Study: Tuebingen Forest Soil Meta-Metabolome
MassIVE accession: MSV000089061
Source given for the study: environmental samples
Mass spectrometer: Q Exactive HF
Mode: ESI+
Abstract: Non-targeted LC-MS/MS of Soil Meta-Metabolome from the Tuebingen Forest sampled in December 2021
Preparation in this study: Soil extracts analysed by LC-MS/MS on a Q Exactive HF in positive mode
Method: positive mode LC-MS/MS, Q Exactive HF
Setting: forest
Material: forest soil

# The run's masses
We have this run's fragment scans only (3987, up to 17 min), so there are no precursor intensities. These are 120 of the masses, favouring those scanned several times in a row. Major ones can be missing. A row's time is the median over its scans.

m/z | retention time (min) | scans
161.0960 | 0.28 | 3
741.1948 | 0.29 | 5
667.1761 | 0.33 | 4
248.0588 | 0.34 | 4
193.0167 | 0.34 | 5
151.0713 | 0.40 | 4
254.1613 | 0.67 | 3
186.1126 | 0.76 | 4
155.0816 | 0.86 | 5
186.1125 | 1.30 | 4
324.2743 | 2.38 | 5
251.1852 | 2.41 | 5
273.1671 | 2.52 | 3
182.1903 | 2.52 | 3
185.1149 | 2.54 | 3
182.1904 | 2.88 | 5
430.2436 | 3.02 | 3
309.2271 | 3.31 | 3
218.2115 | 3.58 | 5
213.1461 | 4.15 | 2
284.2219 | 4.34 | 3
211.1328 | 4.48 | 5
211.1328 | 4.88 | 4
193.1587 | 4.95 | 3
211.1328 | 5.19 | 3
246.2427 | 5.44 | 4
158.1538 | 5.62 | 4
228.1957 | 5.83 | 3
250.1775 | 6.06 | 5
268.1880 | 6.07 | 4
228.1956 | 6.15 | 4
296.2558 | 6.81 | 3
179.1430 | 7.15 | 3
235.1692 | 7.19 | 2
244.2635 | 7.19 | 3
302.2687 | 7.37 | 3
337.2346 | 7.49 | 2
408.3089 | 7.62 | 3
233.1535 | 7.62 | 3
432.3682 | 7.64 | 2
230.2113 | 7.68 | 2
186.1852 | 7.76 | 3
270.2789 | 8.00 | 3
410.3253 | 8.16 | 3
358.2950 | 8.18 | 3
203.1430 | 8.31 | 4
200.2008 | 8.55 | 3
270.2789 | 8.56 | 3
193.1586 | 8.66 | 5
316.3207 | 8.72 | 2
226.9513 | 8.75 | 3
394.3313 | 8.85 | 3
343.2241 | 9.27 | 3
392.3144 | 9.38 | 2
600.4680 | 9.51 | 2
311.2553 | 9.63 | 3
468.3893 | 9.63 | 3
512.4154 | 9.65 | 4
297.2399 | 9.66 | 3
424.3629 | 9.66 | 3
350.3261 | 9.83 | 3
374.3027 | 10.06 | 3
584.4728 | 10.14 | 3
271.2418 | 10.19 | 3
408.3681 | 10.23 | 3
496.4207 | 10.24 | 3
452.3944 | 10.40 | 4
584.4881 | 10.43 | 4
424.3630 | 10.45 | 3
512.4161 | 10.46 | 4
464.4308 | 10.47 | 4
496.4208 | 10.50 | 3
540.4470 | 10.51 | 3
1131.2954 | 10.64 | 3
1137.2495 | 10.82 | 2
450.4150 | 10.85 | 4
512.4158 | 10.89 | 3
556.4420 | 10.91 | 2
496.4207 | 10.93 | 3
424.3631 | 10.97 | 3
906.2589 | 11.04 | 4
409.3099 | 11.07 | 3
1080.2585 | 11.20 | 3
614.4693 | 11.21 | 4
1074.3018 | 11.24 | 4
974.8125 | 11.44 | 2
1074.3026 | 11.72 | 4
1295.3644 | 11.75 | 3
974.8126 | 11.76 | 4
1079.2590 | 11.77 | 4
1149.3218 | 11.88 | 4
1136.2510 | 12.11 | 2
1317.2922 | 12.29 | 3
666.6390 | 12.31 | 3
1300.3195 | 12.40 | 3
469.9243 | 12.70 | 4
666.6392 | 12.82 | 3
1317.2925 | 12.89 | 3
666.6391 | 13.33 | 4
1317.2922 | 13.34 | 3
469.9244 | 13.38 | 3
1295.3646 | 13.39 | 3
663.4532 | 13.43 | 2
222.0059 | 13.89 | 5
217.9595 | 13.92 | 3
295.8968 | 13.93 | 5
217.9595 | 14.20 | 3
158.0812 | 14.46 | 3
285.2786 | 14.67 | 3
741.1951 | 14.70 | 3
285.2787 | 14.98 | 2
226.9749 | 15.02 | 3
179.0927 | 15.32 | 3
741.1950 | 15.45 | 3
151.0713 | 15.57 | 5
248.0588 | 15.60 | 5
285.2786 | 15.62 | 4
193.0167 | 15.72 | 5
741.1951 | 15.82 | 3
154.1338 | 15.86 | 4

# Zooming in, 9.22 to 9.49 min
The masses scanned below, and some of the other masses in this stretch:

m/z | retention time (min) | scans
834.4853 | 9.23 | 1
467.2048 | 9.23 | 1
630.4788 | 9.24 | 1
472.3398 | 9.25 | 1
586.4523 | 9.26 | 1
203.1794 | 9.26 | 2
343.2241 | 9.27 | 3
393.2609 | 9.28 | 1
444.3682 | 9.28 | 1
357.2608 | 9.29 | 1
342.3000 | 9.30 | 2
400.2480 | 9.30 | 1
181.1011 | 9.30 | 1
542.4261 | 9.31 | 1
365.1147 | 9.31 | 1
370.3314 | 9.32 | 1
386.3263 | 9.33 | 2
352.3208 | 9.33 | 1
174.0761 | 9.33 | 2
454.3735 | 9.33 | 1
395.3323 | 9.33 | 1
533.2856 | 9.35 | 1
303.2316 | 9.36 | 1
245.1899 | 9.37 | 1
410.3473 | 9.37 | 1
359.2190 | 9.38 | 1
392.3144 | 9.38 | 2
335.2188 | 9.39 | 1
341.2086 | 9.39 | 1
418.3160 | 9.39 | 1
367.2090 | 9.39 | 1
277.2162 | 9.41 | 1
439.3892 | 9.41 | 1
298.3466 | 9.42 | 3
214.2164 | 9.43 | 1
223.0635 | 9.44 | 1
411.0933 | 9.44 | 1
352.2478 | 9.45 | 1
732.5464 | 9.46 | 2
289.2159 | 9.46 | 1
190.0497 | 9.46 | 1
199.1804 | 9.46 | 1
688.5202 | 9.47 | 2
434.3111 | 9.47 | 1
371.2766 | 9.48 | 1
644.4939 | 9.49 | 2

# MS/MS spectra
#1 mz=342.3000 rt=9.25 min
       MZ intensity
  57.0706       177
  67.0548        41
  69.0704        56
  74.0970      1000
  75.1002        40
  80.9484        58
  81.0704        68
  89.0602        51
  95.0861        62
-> Composition C20H40NO3+; not identified further. Confidence 1.00.
Annotated peaks: 57.0706 C4H9+; 67.0548 C5H7+; 69.0704 C5H9+; 74.0970 C4H12N+; 81.0704 C6H9+; 95.0861 C7H11+

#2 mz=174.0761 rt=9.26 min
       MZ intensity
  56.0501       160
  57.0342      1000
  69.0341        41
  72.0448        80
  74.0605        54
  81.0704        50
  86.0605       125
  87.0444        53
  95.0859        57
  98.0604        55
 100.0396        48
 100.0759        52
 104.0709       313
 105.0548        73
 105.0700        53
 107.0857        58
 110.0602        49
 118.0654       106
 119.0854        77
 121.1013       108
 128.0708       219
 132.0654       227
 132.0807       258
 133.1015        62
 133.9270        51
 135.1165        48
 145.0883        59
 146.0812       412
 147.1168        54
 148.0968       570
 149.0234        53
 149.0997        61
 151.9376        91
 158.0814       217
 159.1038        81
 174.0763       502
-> Composition C7H12NO4+; not identified further. Confidence 0.98.
Annotated peaks: 56.0501 C3H6N+; 57.0342 C3H5O+; 69.0341 C4H5O+; 72.0448 C3H6NO+; 74.0605 C3H8NO+; 81.0704 C6H9+ loss of CH3NO4; 86.0605 C4H8NO+ loss of C3H4O3; 87.0444 C4H7O2+ loss of C3H5NO2; 98.0604 C5H8NO+ loss of C2H4O3; 100.0396 C4H6NO2+ loss of C3H6O2; 100.0759 C5H10NO+ loss of C2H2O3; 104.0709 C4H10NO2+ loss of C3H2O2; 105.0548 C4H9O3+ loss of C3H3NO; 110.0602 C6H8NO+ loss of CH2O2 + H2O; 128.0708 C6H10NO2+ loss of CH2O2; 132.0654 C5H10NO3+ loss of C2H2O; 146.0812 C6H12NO3+ loss of CO; 174.0763 C7H12NO4+ (precursor)

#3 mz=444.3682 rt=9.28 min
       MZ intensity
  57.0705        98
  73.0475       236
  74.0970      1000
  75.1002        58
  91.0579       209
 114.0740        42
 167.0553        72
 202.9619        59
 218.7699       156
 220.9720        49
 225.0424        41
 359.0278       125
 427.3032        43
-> Low-mass fragments fit 74.0970 C4H12N+, 57.0705 C4H9+. Tentative formulas, best first: C25H50NO5+ 0.44.

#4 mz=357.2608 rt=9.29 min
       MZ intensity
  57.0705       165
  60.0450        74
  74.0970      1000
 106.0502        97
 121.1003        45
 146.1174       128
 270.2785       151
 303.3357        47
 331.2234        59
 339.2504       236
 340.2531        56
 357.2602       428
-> Mass differences fit H2O to 339.2504. Low-mass fragments fit 106.0502 C3H8NO3+, 74.0970 C4H12N+, 60.0450 C2H6NO+.

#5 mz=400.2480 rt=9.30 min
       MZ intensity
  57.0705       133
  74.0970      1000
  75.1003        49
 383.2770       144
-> Tentative composition C24H34NO4+. This ion alone may not settle the call. Confidence 0.74.
Annotated peaks: 57.0705 C4H9+

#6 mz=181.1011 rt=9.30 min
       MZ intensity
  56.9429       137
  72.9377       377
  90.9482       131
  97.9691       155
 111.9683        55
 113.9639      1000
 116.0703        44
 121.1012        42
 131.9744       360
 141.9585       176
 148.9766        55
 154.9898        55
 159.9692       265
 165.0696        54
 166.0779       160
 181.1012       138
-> Composition C14H13+; not identified further. A better scan would help confirm this. Some main peaks are unassigned, so the spectrum may be mixed.

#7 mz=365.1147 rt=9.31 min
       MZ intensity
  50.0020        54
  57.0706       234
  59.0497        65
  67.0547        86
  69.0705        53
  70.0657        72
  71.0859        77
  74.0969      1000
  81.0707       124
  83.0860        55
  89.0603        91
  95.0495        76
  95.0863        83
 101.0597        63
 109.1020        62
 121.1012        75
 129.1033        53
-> Tentative composition C20H22KO4+. This ion alone may not settle the call. Some main peaks are unassigned, so the spectrum may be mixed.

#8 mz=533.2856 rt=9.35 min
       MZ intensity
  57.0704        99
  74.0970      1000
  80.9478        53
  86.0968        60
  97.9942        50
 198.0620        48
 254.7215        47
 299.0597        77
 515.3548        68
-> Low-mass fragments fit 86.0968 C5H12N+, 74.0970 C4H12N+, 57.0704 C4H9+. Tentative formulas, best first: C28H41N2O8+ 0.40.

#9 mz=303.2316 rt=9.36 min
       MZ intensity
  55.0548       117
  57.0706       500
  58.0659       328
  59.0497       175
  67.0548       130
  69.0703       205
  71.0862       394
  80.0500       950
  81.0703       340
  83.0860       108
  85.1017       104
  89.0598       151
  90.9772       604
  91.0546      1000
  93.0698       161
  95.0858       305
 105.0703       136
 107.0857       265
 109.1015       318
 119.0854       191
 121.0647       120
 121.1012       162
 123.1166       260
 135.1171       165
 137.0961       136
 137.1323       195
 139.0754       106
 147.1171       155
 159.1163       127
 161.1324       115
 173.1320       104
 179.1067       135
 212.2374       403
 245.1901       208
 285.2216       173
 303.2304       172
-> Composition C20H31O2+; not identified further. Confidence 1.00.
Annotated peaks: 55.0548 C4H7+; 57.0706 C4H9+; 59.0497 C3H7O+; 67.0548 C5H7+; 69.0703 C5H9+; 71.0862 C5H11+; 81.0703 C6H9+; 83.0860 C6H11+; 85.1017 C6H13+; 91.0546 C7H7+; 93.0698 C7H9+; 95.0858 C7H11+; 105.0703 C8H9+; 107.0857 C8H11+; 109.1015 C8H13+; 119.0854 C9H11+; 121.0647 C8H9O+; 121.1012 C9H13+; 123.1166 C9H15+; 135.1171 C10H15+; 137.0961 C9H13O+; 137.1323 C10H17+; 139.0754 C8H11O2+; 147.1171 C11H15+; 159.1163 C12H15+; 161.1324 C12H17+; 173.1320 C13H17+; 179.1067 C11H15O2+; 245.1901 C17H25O+ loss of C3H6O; 285.2216 C20H29O+ loss of H2O; 303.2304 C20H31O2+ (precursor)

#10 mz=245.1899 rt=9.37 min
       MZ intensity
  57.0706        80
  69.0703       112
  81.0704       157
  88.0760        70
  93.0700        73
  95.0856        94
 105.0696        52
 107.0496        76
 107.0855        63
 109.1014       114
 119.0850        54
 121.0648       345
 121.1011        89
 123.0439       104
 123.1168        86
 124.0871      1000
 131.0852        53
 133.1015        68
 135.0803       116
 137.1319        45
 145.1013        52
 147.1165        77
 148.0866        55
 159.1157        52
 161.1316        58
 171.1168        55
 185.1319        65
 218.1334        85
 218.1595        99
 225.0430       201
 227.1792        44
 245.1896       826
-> Tentative composition C17H25O+.

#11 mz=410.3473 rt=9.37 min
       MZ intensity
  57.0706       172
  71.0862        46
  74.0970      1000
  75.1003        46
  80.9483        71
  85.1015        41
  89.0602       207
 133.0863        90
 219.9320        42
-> Low-mass fragments fit 133.0863 C6H13O3+, 89.0602 C4H9O2+, 74.0970 C4H12N+. Possible markers: 89.0602 (polyethylene glycol unit).

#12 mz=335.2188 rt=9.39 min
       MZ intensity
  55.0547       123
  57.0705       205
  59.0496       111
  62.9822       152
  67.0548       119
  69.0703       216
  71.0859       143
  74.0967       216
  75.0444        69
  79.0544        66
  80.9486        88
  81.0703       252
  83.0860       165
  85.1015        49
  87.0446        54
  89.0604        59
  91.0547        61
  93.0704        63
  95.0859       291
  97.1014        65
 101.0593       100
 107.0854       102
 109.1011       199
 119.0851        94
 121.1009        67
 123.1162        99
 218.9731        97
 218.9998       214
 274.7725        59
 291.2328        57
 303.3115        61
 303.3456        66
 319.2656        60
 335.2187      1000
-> C18H32NaO4+; most likely C18H32O4 as [M+Na]+. No structure assigned. A better scan would help confirm this. Confidence 0.77.
Annotated peaks: 55.0547 C4H7+; 57.0705 C4H9+; 59.0496 C3H7O+; 67.0548 C5H7+; 69.0703 C5H9+; 71.0859 C5H11+; 75.0444 C3H7O2+; 79.0544 C6H7+; 81.0703 C6H9+; 83.0860 C6H11+; 85.1015 C6H13+; 87.0446 C4H7O2+; 91.0547 C7H7+; 93.0704 C7H9+; 95.0859 C7H11+; 97.1014 C7H13+; 101.0593 C5H9O2+; 107.0854 C8H11+; 109.1011 C8H13+; 119.0851 C9H11+; 121.1009 C9H13+; 123.1162 C9H15+; 335.2187 C18H32NaO4+ (precursor)

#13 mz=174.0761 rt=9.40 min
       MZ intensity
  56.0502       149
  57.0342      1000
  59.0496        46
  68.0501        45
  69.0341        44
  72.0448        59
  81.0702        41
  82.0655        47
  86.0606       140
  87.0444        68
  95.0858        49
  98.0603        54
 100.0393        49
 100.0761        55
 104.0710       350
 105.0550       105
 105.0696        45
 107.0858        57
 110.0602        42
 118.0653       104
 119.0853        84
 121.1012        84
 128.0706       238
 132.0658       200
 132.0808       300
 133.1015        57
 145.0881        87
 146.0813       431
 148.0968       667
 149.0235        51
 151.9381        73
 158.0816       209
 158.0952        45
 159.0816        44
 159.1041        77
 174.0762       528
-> Composition C7H12NO4+; not identified further. Confidence 0.98.
Annotated peaks: 56.0502 C3H6N+; 57.0342 C3H5O+; 59.0496 C3H7O+; 68.0501 C4H6N+; 69.0341 C4H5O+; 72.0448 C3H6NO+; 81.0702 C6H9+ loss of CH3NO4; 82.0655 C5H8N+ loss of C2H4O4; 86.0606 C4H8NO+ loss of C3H4O3; 87.0444 C4H7O2+ loss of C3H5NO2; 98.0603 C5H8NO+ loss of C2H4O3; 100.0393 C4H6NO2+ loss of C3H6O2; 100.0761 C5H10NO+ loss of C2H2O3; 104.0710 C4H10NO2+ loss of C3H2O2; 105.0550 C4H9O3+ loss of C3H3NO; 110.0602 C6H8NO+ loss of CH2O2 + H2O; 128.0706 C6H10NO2+ loss of CH2O2; 132.0658 C5H10NO3+ loss of C2H2O; 146.0813 C6H12NO3+ loss of CO; 174.0762 C7H12NO4+ (precursor)

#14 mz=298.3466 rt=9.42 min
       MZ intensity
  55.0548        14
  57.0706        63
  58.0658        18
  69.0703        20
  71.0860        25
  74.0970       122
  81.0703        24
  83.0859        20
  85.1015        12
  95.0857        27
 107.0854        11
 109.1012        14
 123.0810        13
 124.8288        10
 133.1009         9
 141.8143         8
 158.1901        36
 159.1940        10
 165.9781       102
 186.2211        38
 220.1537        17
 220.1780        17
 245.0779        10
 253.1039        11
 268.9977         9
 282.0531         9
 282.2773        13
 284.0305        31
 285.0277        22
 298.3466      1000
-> Composition C20H44N+; not identified further. Confidence 0.96. Class: Organonitrogen compounds.
Annotated peaks: 55.0548 C4H7+; 57.0706 C4H9+; 58.0658 C3H8N+; 69.0703 C5H9+; 71.0860 C5H11+; 74.0970 C4H12N+; 83.0859 C6H11+; 85.1015 C6H13+; 158.1901 C10H24N+; 298.3466 C20H44N+ (precursor)

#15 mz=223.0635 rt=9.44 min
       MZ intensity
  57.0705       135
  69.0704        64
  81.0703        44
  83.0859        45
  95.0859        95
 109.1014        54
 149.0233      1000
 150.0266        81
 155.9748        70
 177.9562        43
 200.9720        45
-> Low-mass fragments fit 95.0859 C7H11+, 69.0704 C5H9+.

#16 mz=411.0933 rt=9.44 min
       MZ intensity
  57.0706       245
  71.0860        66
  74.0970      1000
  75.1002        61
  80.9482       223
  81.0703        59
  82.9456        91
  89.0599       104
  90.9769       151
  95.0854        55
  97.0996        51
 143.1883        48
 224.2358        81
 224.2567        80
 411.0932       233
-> Low-mass fragments fit 95.0854 C7H11+, 89.0599 C4H9O2+, 81.0703 C6H9+, 74.0970 C4H12N+, 71.0860 C5H11+. Tentative formulas, best first: C19H15N4O7+ 0.36.

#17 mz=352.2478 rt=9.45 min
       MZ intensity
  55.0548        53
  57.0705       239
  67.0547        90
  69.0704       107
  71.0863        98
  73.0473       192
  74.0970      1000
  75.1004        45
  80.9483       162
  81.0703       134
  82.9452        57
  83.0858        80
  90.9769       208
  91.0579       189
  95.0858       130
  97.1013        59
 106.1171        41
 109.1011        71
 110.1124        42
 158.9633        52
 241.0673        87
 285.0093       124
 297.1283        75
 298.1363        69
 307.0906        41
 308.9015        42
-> Composition C20H34NO4+; not identified further. A better scan would help confirm this. Confidence 0.96.
Annotated peaks: 55.0548 C4H7+; 57.0705 C4H9+; 67.0547 C5H7+; 69.0704 C5H9+; 71.0863 C5H11+; 81.0703 C6H9+; 83.0858 C6H11+; 95.0858 C7H11+; 97.1013 C7H13+; 109.1011 C8H13+

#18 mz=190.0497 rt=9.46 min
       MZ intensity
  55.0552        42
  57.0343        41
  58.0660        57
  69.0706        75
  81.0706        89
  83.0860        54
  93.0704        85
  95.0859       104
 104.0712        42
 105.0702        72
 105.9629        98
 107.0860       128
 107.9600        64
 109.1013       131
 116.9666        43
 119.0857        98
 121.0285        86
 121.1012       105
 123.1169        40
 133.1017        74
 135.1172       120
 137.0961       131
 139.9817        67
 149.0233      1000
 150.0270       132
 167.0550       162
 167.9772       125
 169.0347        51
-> Tentative composition C10H8NO3+. Some main peaks are unassigned, so the spectrum may be mixed.

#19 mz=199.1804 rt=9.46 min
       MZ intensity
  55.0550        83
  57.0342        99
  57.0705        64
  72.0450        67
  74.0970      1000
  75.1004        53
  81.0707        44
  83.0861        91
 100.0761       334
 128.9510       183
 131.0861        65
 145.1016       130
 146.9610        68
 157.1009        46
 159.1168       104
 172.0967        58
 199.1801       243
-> C11H23N2O+; most likely C11H22N2O as [M+H]+. No structure assigned. Confidence 0.94. Class: Organic carbonic acids and derivatives.
Candidates for C11H22N2O [M+H]+, with the chance of each: 3-cyclohexyl-1,1-diethylurea, CCN(CC)C(=O)NC1CCCCC1 (45%); something else (55%)
Annotated peaks: 55.0550 C4H7+; 57.0342 C3H5O+; 57.0705 C4H9+; 72.0450 C3H6NO+; 74.0970 C4H12N+; 81.0707 C6H9+; 83.0861 C6H11+; 100.0761 C5H10NO+ loss of C6H13N; 199.1801 C11H23N2O+ (precursor)

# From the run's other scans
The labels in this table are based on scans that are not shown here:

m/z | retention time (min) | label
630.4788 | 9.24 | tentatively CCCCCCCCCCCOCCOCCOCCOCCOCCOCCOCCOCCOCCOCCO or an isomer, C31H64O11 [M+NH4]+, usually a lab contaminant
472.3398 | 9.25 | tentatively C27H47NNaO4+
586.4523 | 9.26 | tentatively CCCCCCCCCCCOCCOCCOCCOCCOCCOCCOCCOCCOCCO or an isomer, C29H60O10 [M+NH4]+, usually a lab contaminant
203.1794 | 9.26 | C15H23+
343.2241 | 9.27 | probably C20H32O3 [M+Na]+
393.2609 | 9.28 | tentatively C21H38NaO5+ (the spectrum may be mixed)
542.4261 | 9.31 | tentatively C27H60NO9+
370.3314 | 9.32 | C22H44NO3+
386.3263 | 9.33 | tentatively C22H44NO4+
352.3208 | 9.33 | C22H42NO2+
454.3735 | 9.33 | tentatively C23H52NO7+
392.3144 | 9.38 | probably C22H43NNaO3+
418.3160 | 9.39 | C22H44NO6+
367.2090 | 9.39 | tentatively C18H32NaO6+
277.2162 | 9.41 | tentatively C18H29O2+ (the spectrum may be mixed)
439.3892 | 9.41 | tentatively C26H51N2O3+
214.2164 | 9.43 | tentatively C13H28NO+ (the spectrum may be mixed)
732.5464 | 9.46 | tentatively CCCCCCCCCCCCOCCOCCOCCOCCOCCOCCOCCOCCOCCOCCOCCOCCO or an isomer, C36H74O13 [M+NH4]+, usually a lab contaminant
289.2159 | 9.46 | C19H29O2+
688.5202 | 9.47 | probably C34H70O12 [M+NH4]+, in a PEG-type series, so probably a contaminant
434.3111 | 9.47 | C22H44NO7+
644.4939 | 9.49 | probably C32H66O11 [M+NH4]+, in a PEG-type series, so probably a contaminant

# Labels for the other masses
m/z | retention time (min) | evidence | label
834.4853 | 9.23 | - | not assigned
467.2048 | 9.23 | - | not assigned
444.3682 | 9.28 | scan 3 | not assigned
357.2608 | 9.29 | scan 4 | not assigned
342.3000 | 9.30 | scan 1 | C20H40NO3+
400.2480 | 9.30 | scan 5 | tentatively C24H34NO4+
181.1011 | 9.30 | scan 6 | probably C14H13+ (the spectrum may be mixed)
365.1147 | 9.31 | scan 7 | tentatively C20H22KO4+ (the spectrum may be mixed)
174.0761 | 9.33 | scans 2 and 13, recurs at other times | C7H12NO4+ (perhaps background, or a peak's tail)
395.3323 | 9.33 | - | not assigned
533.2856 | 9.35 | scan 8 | not assigned
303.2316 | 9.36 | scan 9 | C20H31O2+
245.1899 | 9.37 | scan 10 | tentatively C17H25O+
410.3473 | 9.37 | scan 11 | not assigned
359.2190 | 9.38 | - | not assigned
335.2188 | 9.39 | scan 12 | probably C18H32O4 [M+Na]+
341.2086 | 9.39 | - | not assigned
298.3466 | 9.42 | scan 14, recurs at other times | C20H44N+ (perhaps background, or a peak's tail)
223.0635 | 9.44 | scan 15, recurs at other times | not assigned (perhaps background, or a peak's tail)
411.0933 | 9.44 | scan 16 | not assigned
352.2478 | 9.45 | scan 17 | probably C20H34NO4+
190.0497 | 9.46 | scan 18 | tentatively C10H8NO3+ (the spectrum may be mixed)
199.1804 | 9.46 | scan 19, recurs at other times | probably C11H22N2O [M+H]+ (perhaps background, or a peak's tail)
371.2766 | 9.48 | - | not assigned